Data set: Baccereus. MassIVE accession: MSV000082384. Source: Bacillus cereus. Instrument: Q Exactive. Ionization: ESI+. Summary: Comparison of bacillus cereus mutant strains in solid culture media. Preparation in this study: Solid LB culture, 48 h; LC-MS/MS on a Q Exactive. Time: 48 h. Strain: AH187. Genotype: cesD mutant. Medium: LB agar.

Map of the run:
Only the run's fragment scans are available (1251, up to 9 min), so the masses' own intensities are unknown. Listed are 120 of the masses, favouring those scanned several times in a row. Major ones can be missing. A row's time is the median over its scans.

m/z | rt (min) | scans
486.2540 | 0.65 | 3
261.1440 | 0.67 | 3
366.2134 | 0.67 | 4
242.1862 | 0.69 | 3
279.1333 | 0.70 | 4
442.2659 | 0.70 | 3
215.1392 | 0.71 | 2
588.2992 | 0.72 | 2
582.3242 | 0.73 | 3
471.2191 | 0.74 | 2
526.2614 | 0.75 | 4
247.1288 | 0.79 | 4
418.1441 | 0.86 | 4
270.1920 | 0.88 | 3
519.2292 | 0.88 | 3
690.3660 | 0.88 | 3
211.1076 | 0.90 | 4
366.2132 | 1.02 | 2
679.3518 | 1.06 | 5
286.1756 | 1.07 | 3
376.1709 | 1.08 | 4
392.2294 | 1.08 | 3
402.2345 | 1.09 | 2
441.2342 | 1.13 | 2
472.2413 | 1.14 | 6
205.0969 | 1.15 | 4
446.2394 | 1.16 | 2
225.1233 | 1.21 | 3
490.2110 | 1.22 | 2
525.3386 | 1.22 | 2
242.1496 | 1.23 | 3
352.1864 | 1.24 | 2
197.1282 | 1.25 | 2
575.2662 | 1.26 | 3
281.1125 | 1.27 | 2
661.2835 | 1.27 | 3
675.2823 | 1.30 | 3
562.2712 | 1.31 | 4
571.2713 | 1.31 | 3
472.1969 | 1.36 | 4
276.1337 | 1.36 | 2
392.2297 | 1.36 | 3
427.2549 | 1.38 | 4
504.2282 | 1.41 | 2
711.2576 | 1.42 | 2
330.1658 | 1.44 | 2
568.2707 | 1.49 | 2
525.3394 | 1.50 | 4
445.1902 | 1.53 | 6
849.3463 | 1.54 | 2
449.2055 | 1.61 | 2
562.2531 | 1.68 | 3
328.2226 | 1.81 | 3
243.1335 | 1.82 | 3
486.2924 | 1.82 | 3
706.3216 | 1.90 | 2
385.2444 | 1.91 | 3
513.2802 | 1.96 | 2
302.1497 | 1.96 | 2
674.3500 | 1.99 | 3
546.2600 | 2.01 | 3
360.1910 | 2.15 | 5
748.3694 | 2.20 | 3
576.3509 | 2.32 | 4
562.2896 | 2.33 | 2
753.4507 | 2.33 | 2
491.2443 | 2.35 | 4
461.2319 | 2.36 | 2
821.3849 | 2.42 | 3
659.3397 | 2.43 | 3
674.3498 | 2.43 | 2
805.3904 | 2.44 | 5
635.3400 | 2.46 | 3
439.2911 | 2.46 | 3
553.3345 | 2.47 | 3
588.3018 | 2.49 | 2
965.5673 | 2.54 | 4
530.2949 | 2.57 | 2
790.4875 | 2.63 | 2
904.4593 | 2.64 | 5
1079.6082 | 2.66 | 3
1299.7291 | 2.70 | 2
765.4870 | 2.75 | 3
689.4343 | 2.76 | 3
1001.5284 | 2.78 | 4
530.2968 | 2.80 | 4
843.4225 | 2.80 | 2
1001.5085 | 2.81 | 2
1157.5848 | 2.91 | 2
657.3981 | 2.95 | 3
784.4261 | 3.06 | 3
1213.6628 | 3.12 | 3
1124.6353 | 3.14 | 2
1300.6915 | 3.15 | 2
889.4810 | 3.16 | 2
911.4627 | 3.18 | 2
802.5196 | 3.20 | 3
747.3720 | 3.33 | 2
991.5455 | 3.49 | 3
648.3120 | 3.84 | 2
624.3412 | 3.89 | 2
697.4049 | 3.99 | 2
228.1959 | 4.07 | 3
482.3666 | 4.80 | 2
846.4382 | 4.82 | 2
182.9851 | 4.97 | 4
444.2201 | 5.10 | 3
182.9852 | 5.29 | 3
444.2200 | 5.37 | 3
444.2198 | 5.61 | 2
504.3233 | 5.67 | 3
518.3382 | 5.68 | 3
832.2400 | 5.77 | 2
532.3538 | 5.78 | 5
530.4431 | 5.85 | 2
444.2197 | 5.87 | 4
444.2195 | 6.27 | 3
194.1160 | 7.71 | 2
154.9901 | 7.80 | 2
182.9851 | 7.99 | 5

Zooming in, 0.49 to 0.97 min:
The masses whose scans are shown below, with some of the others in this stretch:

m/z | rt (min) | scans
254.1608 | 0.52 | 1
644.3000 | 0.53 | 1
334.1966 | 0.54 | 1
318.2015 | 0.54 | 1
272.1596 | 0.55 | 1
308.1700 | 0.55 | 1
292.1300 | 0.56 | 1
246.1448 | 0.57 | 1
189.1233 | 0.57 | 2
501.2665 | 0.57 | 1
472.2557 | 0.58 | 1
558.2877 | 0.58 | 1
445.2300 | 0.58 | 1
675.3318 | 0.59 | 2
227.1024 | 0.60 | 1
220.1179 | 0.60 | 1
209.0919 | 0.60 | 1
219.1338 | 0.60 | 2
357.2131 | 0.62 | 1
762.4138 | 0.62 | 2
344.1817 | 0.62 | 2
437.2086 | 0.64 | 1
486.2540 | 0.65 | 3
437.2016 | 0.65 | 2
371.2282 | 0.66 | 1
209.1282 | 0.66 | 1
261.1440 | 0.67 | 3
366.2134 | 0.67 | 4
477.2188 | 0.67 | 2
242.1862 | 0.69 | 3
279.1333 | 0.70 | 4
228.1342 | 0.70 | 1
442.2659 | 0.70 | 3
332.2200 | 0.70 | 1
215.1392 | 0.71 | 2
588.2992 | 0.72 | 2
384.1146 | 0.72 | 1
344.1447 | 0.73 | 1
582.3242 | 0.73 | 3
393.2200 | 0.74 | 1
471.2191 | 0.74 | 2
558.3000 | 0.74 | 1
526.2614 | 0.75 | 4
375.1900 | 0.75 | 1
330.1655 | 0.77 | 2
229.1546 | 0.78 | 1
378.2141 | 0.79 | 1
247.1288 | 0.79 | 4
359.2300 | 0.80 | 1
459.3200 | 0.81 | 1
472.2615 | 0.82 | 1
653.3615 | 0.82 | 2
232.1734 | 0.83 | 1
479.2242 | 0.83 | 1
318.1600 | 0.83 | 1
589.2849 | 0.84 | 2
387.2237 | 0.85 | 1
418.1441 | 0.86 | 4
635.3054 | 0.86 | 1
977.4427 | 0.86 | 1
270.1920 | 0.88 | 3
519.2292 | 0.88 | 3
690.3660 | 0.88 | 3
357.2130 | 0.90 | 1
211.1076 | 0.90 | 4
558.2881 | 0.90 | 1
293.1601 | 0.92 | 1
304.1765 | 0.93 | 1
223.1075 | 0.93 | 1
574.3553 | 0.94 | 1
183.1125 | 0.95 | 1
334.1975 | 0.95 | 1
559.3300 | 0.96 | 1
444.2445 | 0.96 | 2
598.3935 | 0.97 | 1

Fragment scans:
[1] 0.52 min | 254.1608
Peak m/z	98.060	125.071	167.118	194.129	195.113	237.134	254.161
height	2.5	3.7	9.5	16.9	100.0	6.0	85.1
[M+H]+ of C11H19N5O2; a weak lead is Verpacamide A, NC(N)=NCCCC1NC(=O)C2CCCN2C1=O or something close to it. Confidence 0.60. Likely class: Carboxylic acids and derivatives.
Assigned peaks: 254.161 = C11H20N5O2+ precursor; 237.134 = C11H17N4O2+; 195.113 = C10H15N2O2+; 194.129 = C10H16N3O+; 167.118 = C9H15N2O+

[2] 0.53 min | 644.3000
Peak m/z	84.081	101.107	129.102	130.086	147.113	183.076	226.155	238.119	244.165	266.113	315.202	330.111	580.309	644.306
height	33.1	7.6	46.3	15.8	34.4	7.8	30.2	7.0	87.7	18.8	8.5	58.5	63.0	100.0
Low-mass fragments fit 147.113 C6H15N2O2+, 101.107 C5H13N2+, 84.081 C5H10N+. Possible markers: 84.081 (lysine or pipecolate immonium). No formula scored well. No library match.

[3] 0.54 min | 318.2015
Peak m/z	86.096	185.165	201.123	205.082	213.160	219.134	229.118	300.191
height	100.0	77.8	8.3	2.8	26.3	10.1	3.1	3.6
[M+H]+ of C14H27N3O5; a weak lead is Ile-Ser-Val, CCC(C)C(N)C(=O)NC(CO)C(=O)NC(C(=O)O)C(C)C or something close to it. Confidence 0.51. Likely class: Polypeptides.
Assigned peaks: 219.134 = C9H19N2O4+; 213.160 = C11H21N2O2+; 201.123 = C9H17N2O3+; 185.165 = C10H21N2O+; 86.096 = C5H12N+

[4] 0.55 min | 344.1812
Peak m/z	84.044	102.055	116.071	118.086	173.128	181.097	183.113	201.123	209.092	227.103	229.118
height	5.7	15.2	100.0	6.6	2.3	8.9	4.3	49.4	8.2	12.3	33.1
[M+H]+ of C15H25N3O6; a weak lead is Val-Glu-Pro, CC(C)C(N)C(=O)NC(CCC(=O)O)C(=O)N1CCCC1C(=O)O or something close to it. Confidence 0.64. Likely class: Carboxylic acids and derivatives.
Assigned peaks: 229.118 = C10H17N2O4+; 227.103 = C10H15N2O4+; 209.092 = C10H13N2O3+; 201.123 = C9H17N2O3+; 183.113 = C9H15N2O2+; 181.097 = C9H13N2O2+; 118.086 = C5H12NO2+; 116.071 = C5H10NO2+; 102.055 = C4H8NO2+; 84.044 = C4H6NO+

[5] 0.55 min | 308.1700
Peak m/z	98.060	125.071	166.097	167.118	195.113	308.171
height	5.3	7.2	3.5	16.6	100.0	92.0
C14H22N5O3+; most likely C14H21N5O3 as [M+H]+. No structure assigned. Confidence 0.81.
Assigned peaks: 308.171 = C14H22N5O3+ precursor; 195.113 = C10H15N2O2+; 167.118 = C9H15N2O+; 125.071 = C6H9N2O+; 98.060 = C5H8NO+

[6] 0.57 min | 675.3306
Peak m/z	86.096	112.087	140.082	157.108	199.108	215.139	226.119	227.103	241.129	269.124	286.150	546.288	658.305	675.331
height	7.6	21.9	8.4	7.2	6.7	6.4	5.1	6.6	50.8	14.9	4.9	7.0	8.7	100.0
C27H47N8O12+; most likely C27H46N8O12 as [M+H]+. No structure assigned. Confidence 0.85. Likely class: Polypeptides.
Candidates for C27H46N8O12 [M+H]+, with the chance of each: CCC(C)C(NC(=O)C(CCC(=O)O)NC(=O)C(N)CCCNC(=N)N)C(=O)NC(CCC(=O)O)C(=O)NC(CCC(=O)O)C(=O)O (in silico), p=9%; CC(C)CC(NC(=O)C(CCC(=O)O)NC(=O)C(N)CCCN=C(N)N)C(=O)NC(CCC(=O)O)C(=O)NC(CCC(=O)O)C(=O)O, p=8%; something else, p=83%
Assigned peaks: 675.331 = C27H47N8O12+ precursor; 658.305 = C27H44N7O12+; 546.288 = C22H40N7O9+; 226.119 = C10H16N3O3+; 215.139 = C10H19N2O3+; 199.108 = C9H15N2O3+; 157.108 = C6H13N4O+; 140.082 = C6H10N3O+; 112.087 = C5H10N3+; 86.096 = C5H12N+

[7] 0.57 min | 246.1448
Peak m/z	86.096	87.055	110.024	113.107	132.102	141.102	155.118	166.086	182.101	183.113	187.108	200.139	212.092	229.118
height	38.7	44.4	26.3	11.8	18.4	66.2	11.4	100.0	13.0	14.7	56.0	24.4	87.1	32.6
Composition C10H20N3O4+; not identified further. Confidence 1.00. Likely class: Carboxylic acids and derivatives.
Assigned peaks: 229.118 = C10H17N2O4+; 200.139 = C9H18N3O2+; 187.108 = C8H15N2O3+; 183.113 = C9H15N2O2+; 166.086 = C9H12NO2+; 155.118 = C8H15N2O+; 141.102 = C7H13N2O+; 132.102 = C6H14NO2+; 113.107 = C6H13N2+; 110.024 = C5H4NO2+; 87.055 = C3H7N2O+; 86.096 = C5H12N+

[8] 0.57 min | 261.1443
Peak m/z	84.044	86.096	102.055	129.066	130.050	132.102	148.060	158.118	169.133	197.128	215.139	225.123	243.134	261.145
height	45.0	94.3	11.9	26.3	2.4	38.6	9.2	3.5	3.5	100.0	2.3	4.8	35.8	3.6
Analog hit: 2-(3-carboxypropanoylamino)-3-methylpentanoic acid | CCC(C)C(NC(=O)CCC(=O)O)C(=O)O | [M+H]+ | delta +29.0265 | +CH3N. Likely C11H20N2O5, observed as [M+H]+. The link is tentative.
Assigned peaks: 261.145 = C11H21N2O5+ precursor; 243.134 = C11H19N2O4+; 215.139 = C10H19N2O3+; 197.128 = C10H17N2O2+; 132.102 = C6H14NO2+; 130.050 = C5H8NO3+; 129.066 = C5H9N2O2+; 102.055 = C4H8NO2+; 86.096 = C5H12N+; 84.044 = C4H6NO+

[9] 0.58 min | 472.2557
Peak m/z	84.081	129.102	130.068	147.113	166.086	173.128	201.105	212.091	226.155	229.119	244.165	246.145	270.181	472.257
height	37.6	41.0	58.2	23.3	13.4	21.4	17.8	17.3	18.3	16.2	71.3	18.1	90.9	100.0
Low-mass fragments fit 147.113 C6H15N2O2+, 84.081 C5H10N+. Possible markers: 84.081 (lysine or pipecolate immonium). No formula scored well. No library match.

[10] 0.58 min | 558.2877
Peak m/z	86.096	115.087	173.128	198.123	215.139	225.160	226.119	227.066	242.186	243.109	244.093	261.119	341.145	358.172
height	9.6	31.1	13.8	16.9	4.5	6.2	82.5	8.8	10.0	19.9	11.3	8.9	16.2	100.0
C23H40N7O9+; most likely C23H39N7O9 as [M+H]+. No structure assigned. Confidence 0.99. Likely class: Polypeptides.
Candidates for C23H39N7O9 [M+H]+, with the chance of each: CC(C)CC(NC(=O)C(N)CO)C(=O)N1CCCC1C(=O)NC(CCC(N)=O)C(=O)NC(CC(N)=O)C(=O)O, p=16%; CCC(C)C(NC(=O)C(N)CO)C(=O)N1CCCC1C(=O)NC(CCC(N)=O)C(=O)NC(CC(N)=O)C(=O)O (in silico), p=9%; something else, p=75%
Assigned peaks: 358.172 = C14H24N5O6+; 341.145 = C14H21N4O6+; 261.119 = C9H17N4O5+; 243.109 = C9H15N4O4+; 242.186 = C12H24N3O2+; 226.119 = C10H16N3O3+; 225.160 = C12H21N2O2+; 215.139 = C10H19N2O3+; 198.123 = C9H16N3O2+; 173.128 = C8H17N2O2+; 115.087 = C5H11N2O+; 86.096 = C5H12N+

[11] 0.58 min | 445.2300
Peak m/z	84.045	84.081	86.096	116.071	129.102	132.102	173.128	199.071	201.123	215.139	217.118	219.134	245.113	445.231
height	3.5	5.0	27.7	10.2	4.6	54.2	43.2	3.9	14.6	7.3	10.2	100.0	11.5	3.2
Low-mass fragments fit 116.071 C5H10NO2+, 86.096 C5H12N+, 84.081 C5H10N+. Possible markers: 86.096 (leucine or isoleucine immonium). No formula scored well. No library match.

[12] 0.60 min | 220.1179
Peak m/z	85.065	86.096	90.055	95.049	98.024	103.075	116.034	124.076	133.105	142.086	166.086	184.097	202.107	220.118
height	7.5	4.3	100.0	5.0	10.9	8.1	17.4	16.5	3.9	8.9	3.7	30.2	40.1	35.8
Neutral formula C9H17NO5 ([M+H]+); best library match pantothenic acid, SMILES C(O)(C(=O)NCCC(=O)O)C(C)(C)CO. Regioisomers cannot be ruled out by MS2.
Assigned peaks: 220.118 = C9H18NO5+ precursor; 202.107 = C9H16NO4+; 184.097 = C9H14NO3+; 166.086 = C9H12NO2+; 142.086 = C7H12NO2+; 124.076 = C7H10NO+; 116.034 = C4H6NO3+ from *C(=O)NCCC(=O)O; 103.075 = C5H11O2+ from *C(O)C(C)(C)CO; 98.024 = C4H4NO2+; 95.049 = C6H7O+; 90.055 = C3H8NO2+; 86.096 = C5H12N+; 85.065 = C5H9O+

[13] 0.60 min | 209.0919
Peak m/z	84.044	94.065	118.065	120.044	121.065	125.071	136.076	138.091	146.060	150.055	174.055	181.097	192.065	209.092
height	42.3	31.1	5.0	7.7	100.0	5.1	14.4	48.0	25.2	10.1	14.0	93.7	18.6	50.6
Composition C10H13N2O3+; not identified further. Confidence 1.00.
Assigned peaks: 209.092 = C10H13N2O3+ precursor; 192.065 = C10H10NO3+; 181.097 = C9H13N2O2+; 174.055 = C10H8NO2+; 150.055 = C8H8NO2+; 146.060 = C9H8NO+; 138.091 = C8H12NO+; 136.076 = C8H10NO+; 125.071 = C6H9N2O+; 121.065 = C8H9O+; 120.044 = C7H6NO+; 118.065 = C8H8N+; 94.065 = C6H8N+; 84.044 = C4H6NO+

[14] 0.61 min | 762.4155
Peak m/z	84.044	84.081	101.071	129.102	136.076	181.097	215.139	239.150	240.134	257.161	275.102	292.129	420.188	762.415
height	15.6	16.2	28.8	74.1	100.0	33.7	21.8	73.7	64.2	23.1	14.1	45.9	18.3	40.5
C35H56N9O10+; most likely C35H55N9O10 as [M+H]+. No structure assigned. Confidence 0.91. Likely class: Polypeptides.
Candidates for C35H55N9O10 [M+H]+, with the chance of each: CC(C)C(NC(=O)C1CCCN1C(=O)C(CCCCN)NC(=O)C(CCC(N)=O)NC(=O)C(CCC(N)=O)NC(=O)C(N)Cc1ccc(O)cc1)C(=O)O (in silico), p=21%; something else, p=79%
Assigned peaks: 762.415 = C35H56N9O10+ precursor; 257.161 = C11H21N4O3+; 240.134 = C11H18N3O3+; 215.139 = C10H19N2O3+; 181.097 = C9H13N2O2+; 136.076 = C8H10NO+; 129.102 = C6H13N2O+; 101.071 = C4H9N2O+; 84.081 = C5H10N+; 84.044 = C4H6NO+

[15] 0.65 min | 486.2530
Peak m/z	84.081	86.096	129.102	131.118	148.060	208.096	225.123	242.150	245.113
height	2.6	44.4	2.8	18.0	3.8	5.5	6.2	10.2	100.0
Tentative composition C21H36N5O8+. Confidence 0.82.
Assigned peaks: 245.113 = C10H17N2O5+; 242.150 = C11H20N3O3+; 225.123 = C11H17N2O3+; 208.096 = C11H14NO3+; 131.118 = C6H15N2O+; 86.096 = C5H12N+

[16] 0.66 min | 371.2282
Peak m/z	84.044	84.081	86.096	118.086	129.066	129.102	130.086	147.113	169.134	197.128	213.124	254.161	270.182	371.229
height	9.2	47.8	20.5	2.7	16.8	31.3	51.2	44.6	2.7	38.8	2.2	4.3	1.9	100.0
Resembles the [M+H]+ spectrum of PyroGlu-Pro-Lys (NCCCCC(NC(=O)C1CCCN1C(=O)C1CCC(=O)N1)C(=O)O, m/z 355.1976); the precursor differs by +CH4. That gives C17H30N4O5 ([M+H]+). The formula is firmer than the structure.
Assigned peaks: 371.229 = C17H31N4O5+ precursor; 213.124 = C10H17N2O3+; 197.128 = C10H17N2O2+; 147.113 = C6H15N2O2+; 130.086 = C6H12NO2+; 129.102 = C6H13N2O+; 86.096 = C5H12N+; 84.081 = C5H10N+; 84.044 = C4H6NO+

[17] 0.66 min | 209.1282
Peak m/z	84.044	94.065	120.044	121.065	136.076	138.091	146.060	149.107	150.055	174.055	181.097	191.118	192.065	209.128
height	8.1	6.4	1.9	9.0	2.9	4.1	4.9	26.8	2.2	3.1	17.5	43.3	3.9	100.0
Composition C11H17N2O2+; not identified further. Confidence 0.96.
Assigned peaks: 209.128 = C11H17N2O2+ precursor; 191.118 = C11H15N2O+; 181.097 = C9H13N2O2+; 150.055 = C8H8NO2+; 149.107 = C9H13N2+; 146.060 = C9H8NO+; 138.091 = C8H12NO+; 136.076 = C8H10NO+; 121.065 = C8H9O+; 120.044 = C7H6NO+; 94.065 = C6H8N+; 84.044 = C4H6NO+

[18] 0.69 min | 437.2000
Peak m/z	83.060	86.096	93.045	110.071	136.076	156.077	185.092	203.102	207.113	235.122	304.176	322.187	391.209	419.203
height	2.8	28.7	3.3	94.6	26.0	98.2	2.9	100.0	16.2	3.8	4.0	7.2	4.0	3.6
C20H29N4O7+; most likely C20H28N4O7 as [M+H]+. No structure assigned. A better scan would help confirm this. Confidence 0.80.
Candidates for C20H28N4O7 [M+H]+, with the chance of each: CC(NC(=O)C(N)Cc1ccc(O)cc1)C(=O)N1CCCC1C(=O)NC(CO)C(=O)O (in silico), p=10%; something else, p=90%
Assigned peaks: 304.176 = C14H26NO6+; 207.113 = C11H15N2O2+; 203.102 = C8H15N2O4+; 156.077 = C6H10N3O2+; 136.076 = C8H10NO+; 110.071 = C5H8N3+; 86.096 = C5H12N+

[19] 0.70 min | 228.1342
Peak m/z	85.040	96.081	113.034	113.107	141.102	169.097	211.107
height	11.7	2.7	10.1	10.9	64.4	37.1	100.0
Composition C10H18N3O3+; not identified further. Confidence 1.00. Likely class: Carboxylic acids and derivatives.
Assigned peaks: 211.107 = C10H15N2O3+; 169.097 = C8H13N2O2+; 141.102 = C7H13N2O+; 113.107 = C6H13N2+; 113.034 = C4H5N2O2+; 85.040 = C3H5N2O+

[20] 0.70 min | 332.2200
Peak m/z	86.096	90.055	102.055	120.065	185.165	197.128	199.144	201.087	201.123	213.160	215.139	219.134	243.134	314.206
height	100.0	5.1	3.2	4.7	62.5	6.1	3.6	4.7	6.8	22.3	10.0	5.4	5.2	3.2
[M+H]+ of C15H29N3O5; a weak lead is Leu-Val-Thr, CC(C)CC(N)C(=O)NC(C(=O)NC(C(=O)O)C(C)O)C(C)C or something close to it. Confidence 0.51. Likely class: Polypeptides.
Candidates for C15H29N3O5 [M+H]+, with the chance of each: Leu-Val-Thr, CC(C)CC(N)C(=O)NC(C(=O)NC(C(=O)O)C(C)O)C(C)C, p=9%; Val-Leu-Thr, CC(C)CC(NC(=O)C(N)C(C)C)C(=O)NC(C(=O)O)C(C)O, p=5%; Ile-Val-Thr, CCC(C)C(N)C(=O)NC(C(=O)NC(C(=O)O)C(C)O)C(C)C, p=4%; something else, p=82%
Assigned peaks: 243.134 = C11H19N2O4+; 219.134 = C9H19N2O4+; 215.139 = C10H19N2O3+; 213.160 = C11H21N2O2+; 201.123 = C9H17N2O3+; 201.087 = C8H13N2O4+; 197.128 = C10H17N2O2+; 185.165 = C10H21N2O+; 120.065 = C4H10NO3+; 90.055 = C3H8NO2+; 86.096 = C5H12N+

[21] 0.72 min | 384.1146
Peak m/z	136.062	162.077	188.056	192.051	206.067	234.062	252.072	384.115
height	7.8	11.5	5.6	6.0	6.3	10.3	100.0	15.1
Level 2: S-N6-succinyladenosine | C14H17N5O8 | [M+H]+ | O=C(O)CC(Nc1ncnc2c1ncn2C1OC(CO)C(O)C1O)C(=O)O A positional isomer or stereoisomer could give the same spectrum.
Assigned peaks: 384.115 = C14H18N5O8+ precursor; 252.072 = C9H10N5O4+ from *n1cnc2c(NC(CC(=O)O)C(=O)O)ncnc21; 206.067 = C8H8N5O2+; 192.051 = C7H6N5O2+; 188.056 = C8H6N5O+; 162.077 = C7H8N5+; 136.062 = C5H6N5+ protonated adenine

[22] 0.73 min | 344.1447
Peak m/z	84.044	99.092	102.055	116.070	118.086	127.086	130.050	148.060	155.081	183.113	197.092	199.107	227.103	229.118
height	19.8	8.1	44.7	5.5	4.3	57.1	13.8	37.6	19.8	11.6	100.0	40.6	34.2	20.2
C14H22N3O7+; most likely C14H21N3O7 as [M+H]+. No structure assigned. Confidence 0.98.
Assigned peaks: 229.118 = C10H17N2O4+; 227.103 = C10H15N2O4+; 199.107 = C9H15N2O3+; 197.092 = C9H13N2O3+; 183.113 = C9H15N2O2+; 155.081 = C7H11N2O2+; 148.060 = C5H10NO4+; 130.050 = C5H8NO3+; 127.086 = C6H11N2O+; 118.086 = C5H12NO2+; 116.070 = C5H10NO2+; 102.055 = C4H8NO2+; 99.092 = C5H11N2+; 84.044 = C4H6NO+

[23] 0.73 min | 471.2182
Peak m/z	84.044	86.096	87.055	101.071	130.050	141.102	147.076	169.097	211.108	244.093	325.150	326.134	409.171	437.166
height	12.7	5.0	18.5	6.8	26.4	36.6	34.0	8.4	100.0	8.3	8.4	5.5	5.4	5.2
C19H31N6O8+; most likely C19H30N6O8 as [M+H]+. No structure assigned. Confidence 0.97.
Assigned peaks: 409.171 = C18H25N4O7+; 326.134 = C14H20N3O6+; 325.150 = C14H21N4O5+; 244.093 = C9H14N3O5+; 211.108 = C10H15N2O3+; 169.097 = C8H13N2O2+; 147.076 = C5H11N2O3+; 141.102 = C7H13N2O+; 130.050 = C5H8NO3+; 101.071 = C4H9N2O+; 87.055 = C3H7N2O+; 86.096 = C5H12N+; 84.044 = C4H6NO+

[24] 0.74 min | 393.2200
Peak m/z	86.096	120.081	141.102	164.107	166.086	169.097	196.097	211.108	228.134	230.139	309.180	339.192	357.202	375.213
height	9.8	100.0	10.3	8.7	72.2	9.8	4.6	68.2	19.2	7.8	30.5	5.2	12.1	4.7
Low-mass fragments fit 120.081 C8H10N+, 86.096 C5H12N+. Possible markers: 120.081 (phenylalanine immonium). No formula scored well. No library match.

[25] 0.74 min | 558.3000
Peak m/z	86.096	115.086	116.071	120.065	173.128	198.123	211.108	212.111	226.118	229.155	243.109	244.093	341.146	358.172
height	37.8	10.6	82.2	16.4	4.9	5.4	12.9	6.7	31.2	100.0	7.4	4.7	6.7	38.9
Low-mass fragments fit 120.065 C4H10NO3+, 116.071 C5H10NO2+, 115.086 C5H11N2O+, 86.096 C5H12N+. Possible markers: 86.096 (leucine or isoleucine immonium). No formula scored well. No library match.

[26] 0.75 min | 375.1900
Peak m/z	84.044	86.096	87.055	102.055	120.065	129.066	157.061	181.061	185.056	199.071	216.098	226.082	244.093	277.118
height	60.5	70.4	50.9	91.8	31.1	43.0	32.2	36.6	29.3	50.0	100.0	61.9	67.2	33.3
C15H27N4O7+; most likely C15H26N4O7 as [M+H]+. No structure assigned. Confidence 0.94.
Candidates for C15H26N4O7 [M+H]+, with the chance of each: Asn-Glu-Ile, CCC(C)C(NC(=O)C(CCC(=O)O)NC(=O)C(N)CC(N)=O)C(=O)O, p=9%; Asn-Glu-Leu, CC(C)CC(NC(=O)C(CCC(=O)O)NC(=O)C(N)CC(N)=O)C(=O)O, p=6%; something else, p=85%
Assigned peaks: 277.118 = C14H17N2O4+; 244.093 = C9H14N3O5+; 226.082 = C9H12N3O4+; 216.098 = C8H14N3O4+; 199.071 = C8H11N2O4+; 185.056 = C7H9N2O4+; 181.061 = C8H9N2O3+; 157.061 = C6H9N2O3+; 129.066 = C5H9N2O2+; 120.065 = C4H10NO3+; 102.055 = C4H8NO2+; 87.055 = C3H7N2O+; 86.096 = C5H12N+; 84.044 = C4H6NO+

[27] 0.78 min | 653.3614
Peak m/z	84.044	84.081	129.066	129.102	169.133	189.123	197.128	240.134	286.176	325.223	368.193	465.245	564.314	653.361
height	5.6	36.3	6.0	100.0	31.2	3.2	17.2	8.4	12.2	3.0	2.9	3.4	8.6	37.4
C29H49N8O9+; most likely C29H48N8O9 as [M+H]+. No structure assigned. Confidence 0.99. Likely class: Polypeptides.
Candidates for C29H48N8O9 [M+H]+, with the chance of each: CC(NC(=O)C(NC(=O)C1CCCN1C(=O)C(CCCCN)NC(=O)C(CCC(N)=O)NC(=O)C1CCC(=O)N1)C(C)C)C(=O)O (in silico), p=10%; something else, p=90%
Assigned peaks: 653.361 = C29H49N8O9+ precursor; 564.314 = C26H42N7O7+; 240.134 = C11H18N3O3+; 197.128 = C10H17N2O2+; 169.133 = C9H17N2O+; 129.102 = C6H13N2O+; 129.066 = C5H9N2O2+; 84.081 = C5H10N+; 84.044 = C4H6NO+

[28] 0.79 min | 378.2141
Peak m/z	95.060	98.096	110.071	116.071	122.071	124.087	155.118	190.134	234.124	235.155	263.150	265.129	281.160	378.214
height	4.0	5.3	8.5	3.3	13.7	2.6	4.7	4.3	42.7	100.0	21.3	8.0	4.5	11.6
Tentative composition C18H28N5O4+. Confidence 0.51.
Assigned peaks: 378.214 = C18H28N5O4+ precursor; 281.160 = C13H21N4O3+; 265.129 = C12H17N4O3+; 263.150 = C13H19N4O2+; 235.155 = C12H19N4O+; 234.124 = C12H16N3O2+; 190.134 = C11H16N3+; 155.118 = C8H15N2O+; 122.071 = C6H8N3+; 110.071 = C5H8N3+; 98.096 = C6H12N+

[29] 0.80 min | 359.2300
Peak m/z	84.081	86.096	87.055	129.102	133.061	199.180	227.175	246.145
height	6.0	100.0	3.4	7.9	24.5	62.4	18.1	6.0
[M+H]+ of C16H30N4O5; a weak lead is Ile-Leu-Asn, CCC(C)C(N)C(=O)NC(CC(C)C)C(=O)NC(CC(N)=O)C(=O)O or something close to it. Confidence 0.51. Likely class: Polypeptides.
Candidates for C16H30N4O5 [M+H]+, with the chance of each: Ile-Leu-Asn, CCC(C)C(N)C(=O)NC(CC(C)C)C(=O)NC(CC(N)=O)C(=O)O, p=11%; Leu-Leu-Asn, CC(C)CC(N)C(=O)NC(CC(C)C)C(=O)NC(CC(N)=O)C(=O)O, p=6%; Leu-Ile-Asn, CCC(C)C(NC(=O)C(N)CC(C)C)C(=O)NC(CC(N)=O)C(=O)O, p=5%; Ile-Ile-Asn, CCC(C)C(N)C(=O)NC(C(=O)NC(CC(N)=O)C(=O)O)C(C)CC, p=5%; something else, p=73%
Assigned peaks: 246.145 = C10H20N3O4+; 227.175 = C12H23N2O2+; 199.180 = C11H23N2O+; 133.061 = C4H9N2O3+; 129.102 = C6H13N2O+; 86.096 = C5H12N+; 84.081 = C5H10N+

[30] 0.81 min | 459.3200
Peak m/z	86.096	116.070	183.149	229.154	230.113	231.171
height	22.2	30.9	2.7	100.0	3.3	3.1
Low-mass fragments fit 116.070 C5H10NO2+, 86.096 C5H12N+. Possible markers: 86.096 (leucine or isoleucine immonium). Candidate ion formulas, none certain: C27H43N2O4+ 0.37. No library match.

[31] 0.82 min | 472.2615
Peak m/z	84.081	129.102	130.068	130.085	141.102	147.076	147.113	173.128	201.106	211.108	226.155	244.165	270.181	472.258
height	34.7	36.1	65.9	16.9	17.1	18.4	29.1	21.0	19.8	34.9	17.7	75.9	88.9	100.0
Low-mass fragments fit 147.113 C6H15N2O2+, 147.076 C5H11N2O3+, 84.081 C5H10N+. Possible markers: 84.081 (lysine or pipecolate immonium). Candidate ion formulas, none certain: C26H38N3O3S+ 0.09. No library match.

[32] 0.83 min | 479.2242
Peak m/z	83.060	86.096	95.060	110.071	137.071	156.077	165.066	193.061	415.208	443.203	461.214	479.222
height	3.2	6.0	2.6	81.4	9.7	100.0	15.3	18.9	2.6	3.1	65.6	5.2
Precursor loses H2O to 461.214. Low-mass fragments fit 86.096 C5H12N+. No formula scored well. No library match.

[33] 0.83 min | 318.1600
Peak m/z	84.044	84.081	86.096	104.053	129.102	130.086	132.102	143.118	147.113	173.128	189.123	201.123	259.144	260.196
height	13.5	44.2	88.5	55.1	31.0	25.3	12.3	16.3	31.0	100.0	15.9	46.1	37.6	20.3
Low-mass fragments fit 147.113 C6H15N2O2+, 86.096 C5H12N+, 84.081 C5H10N+, 84.044 C4H6NO+. Possible markers: 86.096 (leucine or isoleucine immonium), 84.081 (lysine or pipecolate immonium). No formula scored well. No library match.

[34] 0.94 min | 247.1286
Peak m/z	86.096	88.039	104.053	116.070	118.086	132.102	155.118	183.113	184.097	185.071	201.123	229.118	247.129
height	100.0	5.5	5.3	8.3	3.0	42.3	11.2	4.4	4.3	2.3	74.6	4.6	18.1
C10H19N2O5+; most likely C10H18N2O5 as [M+H]+. No structure assigned. Confidence 0.97.
Candidates for C10H18N2O5 [M+H]+, with the chance of each: beta-Aspartylleucine, CC(C)CC(NC(=O)CC(N)C(=O)O)C(=O)O, p=43%; Asp-Ile, CCC(C)C(NC(=O)C(N)CC(=O)O)C(=O)O, p=3%; something else, p=54%
Assigned peaks: 247.129 = C10H19N2O5+ precursor; 229.118 = C10H17N2O4+; 201.123 = C9H17N2O3+; 184.097 = C9H14NO3+; 183.113 = C9H15N2O2+; 155.118 = C8H15N2O+; 132.102 = C6H14NO2+; 116.070 = C5H10NO2+; 88.039 = C3H6NO2+; 86.096 = C5H12N+

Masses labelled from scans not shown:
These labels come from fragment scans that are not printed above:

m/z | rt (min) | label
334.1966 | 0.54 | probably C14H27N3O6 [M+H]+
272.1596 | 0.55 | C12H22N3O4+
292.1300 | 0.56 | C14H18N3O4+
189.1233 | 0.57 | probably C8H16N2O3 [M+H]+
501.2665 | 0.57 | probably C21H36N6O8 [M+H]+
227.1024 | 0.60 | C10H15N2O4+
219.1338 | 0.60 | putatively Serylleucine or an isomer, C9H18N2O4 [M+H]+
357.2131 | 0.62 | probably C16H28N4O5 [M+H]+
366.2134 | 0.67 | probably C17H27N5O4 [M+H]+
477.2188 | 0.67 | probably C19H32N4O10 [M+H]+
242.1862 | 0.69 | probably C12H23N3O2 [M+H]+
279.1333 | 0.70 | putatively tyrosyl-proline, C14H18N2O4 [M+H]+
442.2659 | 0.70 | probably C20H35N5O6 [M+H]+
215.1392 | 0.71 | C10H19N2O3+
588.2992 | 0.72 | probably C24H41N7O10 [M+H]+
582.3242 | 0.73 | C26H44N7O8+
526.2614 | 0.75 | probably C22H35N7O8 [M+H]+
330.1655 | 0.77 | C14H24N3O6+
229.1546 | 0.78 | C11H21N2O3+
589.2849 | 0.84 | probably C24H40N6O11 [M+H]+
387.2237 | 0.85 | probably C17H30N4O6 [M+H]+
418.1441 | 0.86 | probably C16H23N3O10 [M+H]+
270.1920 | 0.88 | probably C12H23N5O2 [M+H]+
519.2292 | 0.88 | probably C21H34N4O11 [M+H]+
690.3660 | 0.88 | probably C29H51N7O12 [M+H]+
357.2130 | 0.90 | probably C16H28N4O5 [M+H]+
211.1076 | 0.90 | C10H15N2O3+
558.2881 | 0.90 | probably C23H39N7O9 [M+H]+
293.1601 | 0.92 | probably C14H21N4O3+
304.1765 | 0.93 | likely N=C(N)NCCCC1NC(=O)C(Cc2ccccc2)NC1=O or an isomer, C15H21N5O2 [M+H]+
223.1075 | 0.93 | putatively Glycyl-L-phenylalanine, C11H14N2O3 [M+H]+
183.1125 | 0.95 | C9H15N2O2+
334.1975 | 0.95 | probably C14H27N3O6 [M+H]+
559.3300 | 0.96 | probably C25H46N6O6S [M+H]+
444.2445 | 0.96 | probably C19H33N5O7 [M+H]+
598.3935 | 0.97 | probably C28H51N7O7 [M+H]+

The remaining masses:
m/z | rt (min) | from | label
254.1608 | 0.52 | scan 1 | tentatively Verpacamide A or an isomer, C11H19N5O2 [M+H]+
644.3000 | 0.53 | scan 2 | unlabelled
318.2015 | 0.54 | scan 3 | tentatively Ile-Ser-Val or an isomer, C14H27N3O5 [M+H]+
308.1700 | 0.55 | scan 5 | probably C14H21N5O3 [M+H]+
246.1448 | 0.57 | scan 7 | C10H20N3O4+
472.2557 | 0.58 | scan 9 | unlabelled
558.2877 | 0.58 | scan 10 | probably C23H39N7O9 [M+H]+
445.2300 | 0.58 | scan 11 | unlabelled
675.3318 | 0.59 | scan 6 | probably C27H46N8O12 [M+H]+
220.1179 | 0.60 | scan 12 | putatively pantothenic acid, C9H17NO5 [M+H]+
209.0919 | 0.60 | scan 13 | C10H13N2O3+
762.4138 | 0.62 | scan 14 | probably C35H55N9O10 [M+H]+
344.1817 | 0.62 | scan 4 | tentatively Val-Glu-Pro or an isomer, C15H25N3O6 [M+H]+
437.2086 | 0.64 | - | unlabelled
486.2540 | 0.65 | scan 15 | tentatively C21H36N5O8+
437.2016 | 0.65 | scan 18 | probably C20H28N4O7 [M+H]+
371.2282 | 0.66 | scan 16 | probably C17H30N4O5 [M+H]+
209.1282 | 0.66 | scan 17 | C11H17N2O2+
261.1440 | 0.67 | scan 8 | probably C11H20N2O5 [M+H]+
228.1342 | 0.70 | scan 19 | C10H18N3O3+
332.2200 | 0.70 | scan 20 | tentatively Leu-Val-Thr or an isomer, C15H29N3O5 [M+H]+
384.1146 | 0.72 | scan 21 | putatively S-N6-succinyladenosine, C14H17N5O8 [M+H]+
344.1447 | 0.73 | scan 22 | probably C14H21N3O7 [M+H]+
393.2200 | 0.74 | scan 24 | unlabelled
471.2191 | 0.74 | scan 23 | probably C19H30N6O8 [M+H]+
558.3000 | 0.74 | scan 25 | unlabelled
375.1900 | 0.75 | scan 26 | probably C15H26N4O7 [M+H]+
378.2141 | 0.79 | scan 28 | tentatively C18H28N5O4+
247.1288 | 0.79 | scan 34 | probably C10H18N2O5 [M+H]+
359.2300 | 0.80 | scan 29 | tentatively Ile-Leu-Asn or an isomer, C16H30N4O5 [M+H]+
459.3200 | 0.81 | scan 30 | unlabelled
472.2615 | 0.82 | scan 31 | unlabelled
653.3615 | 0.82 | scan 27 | probably C29H48N8O9 [M+H]+
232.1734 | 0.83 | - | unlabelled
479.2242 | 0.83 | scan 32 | unlabelled
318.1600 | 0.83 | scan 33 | unlabelled
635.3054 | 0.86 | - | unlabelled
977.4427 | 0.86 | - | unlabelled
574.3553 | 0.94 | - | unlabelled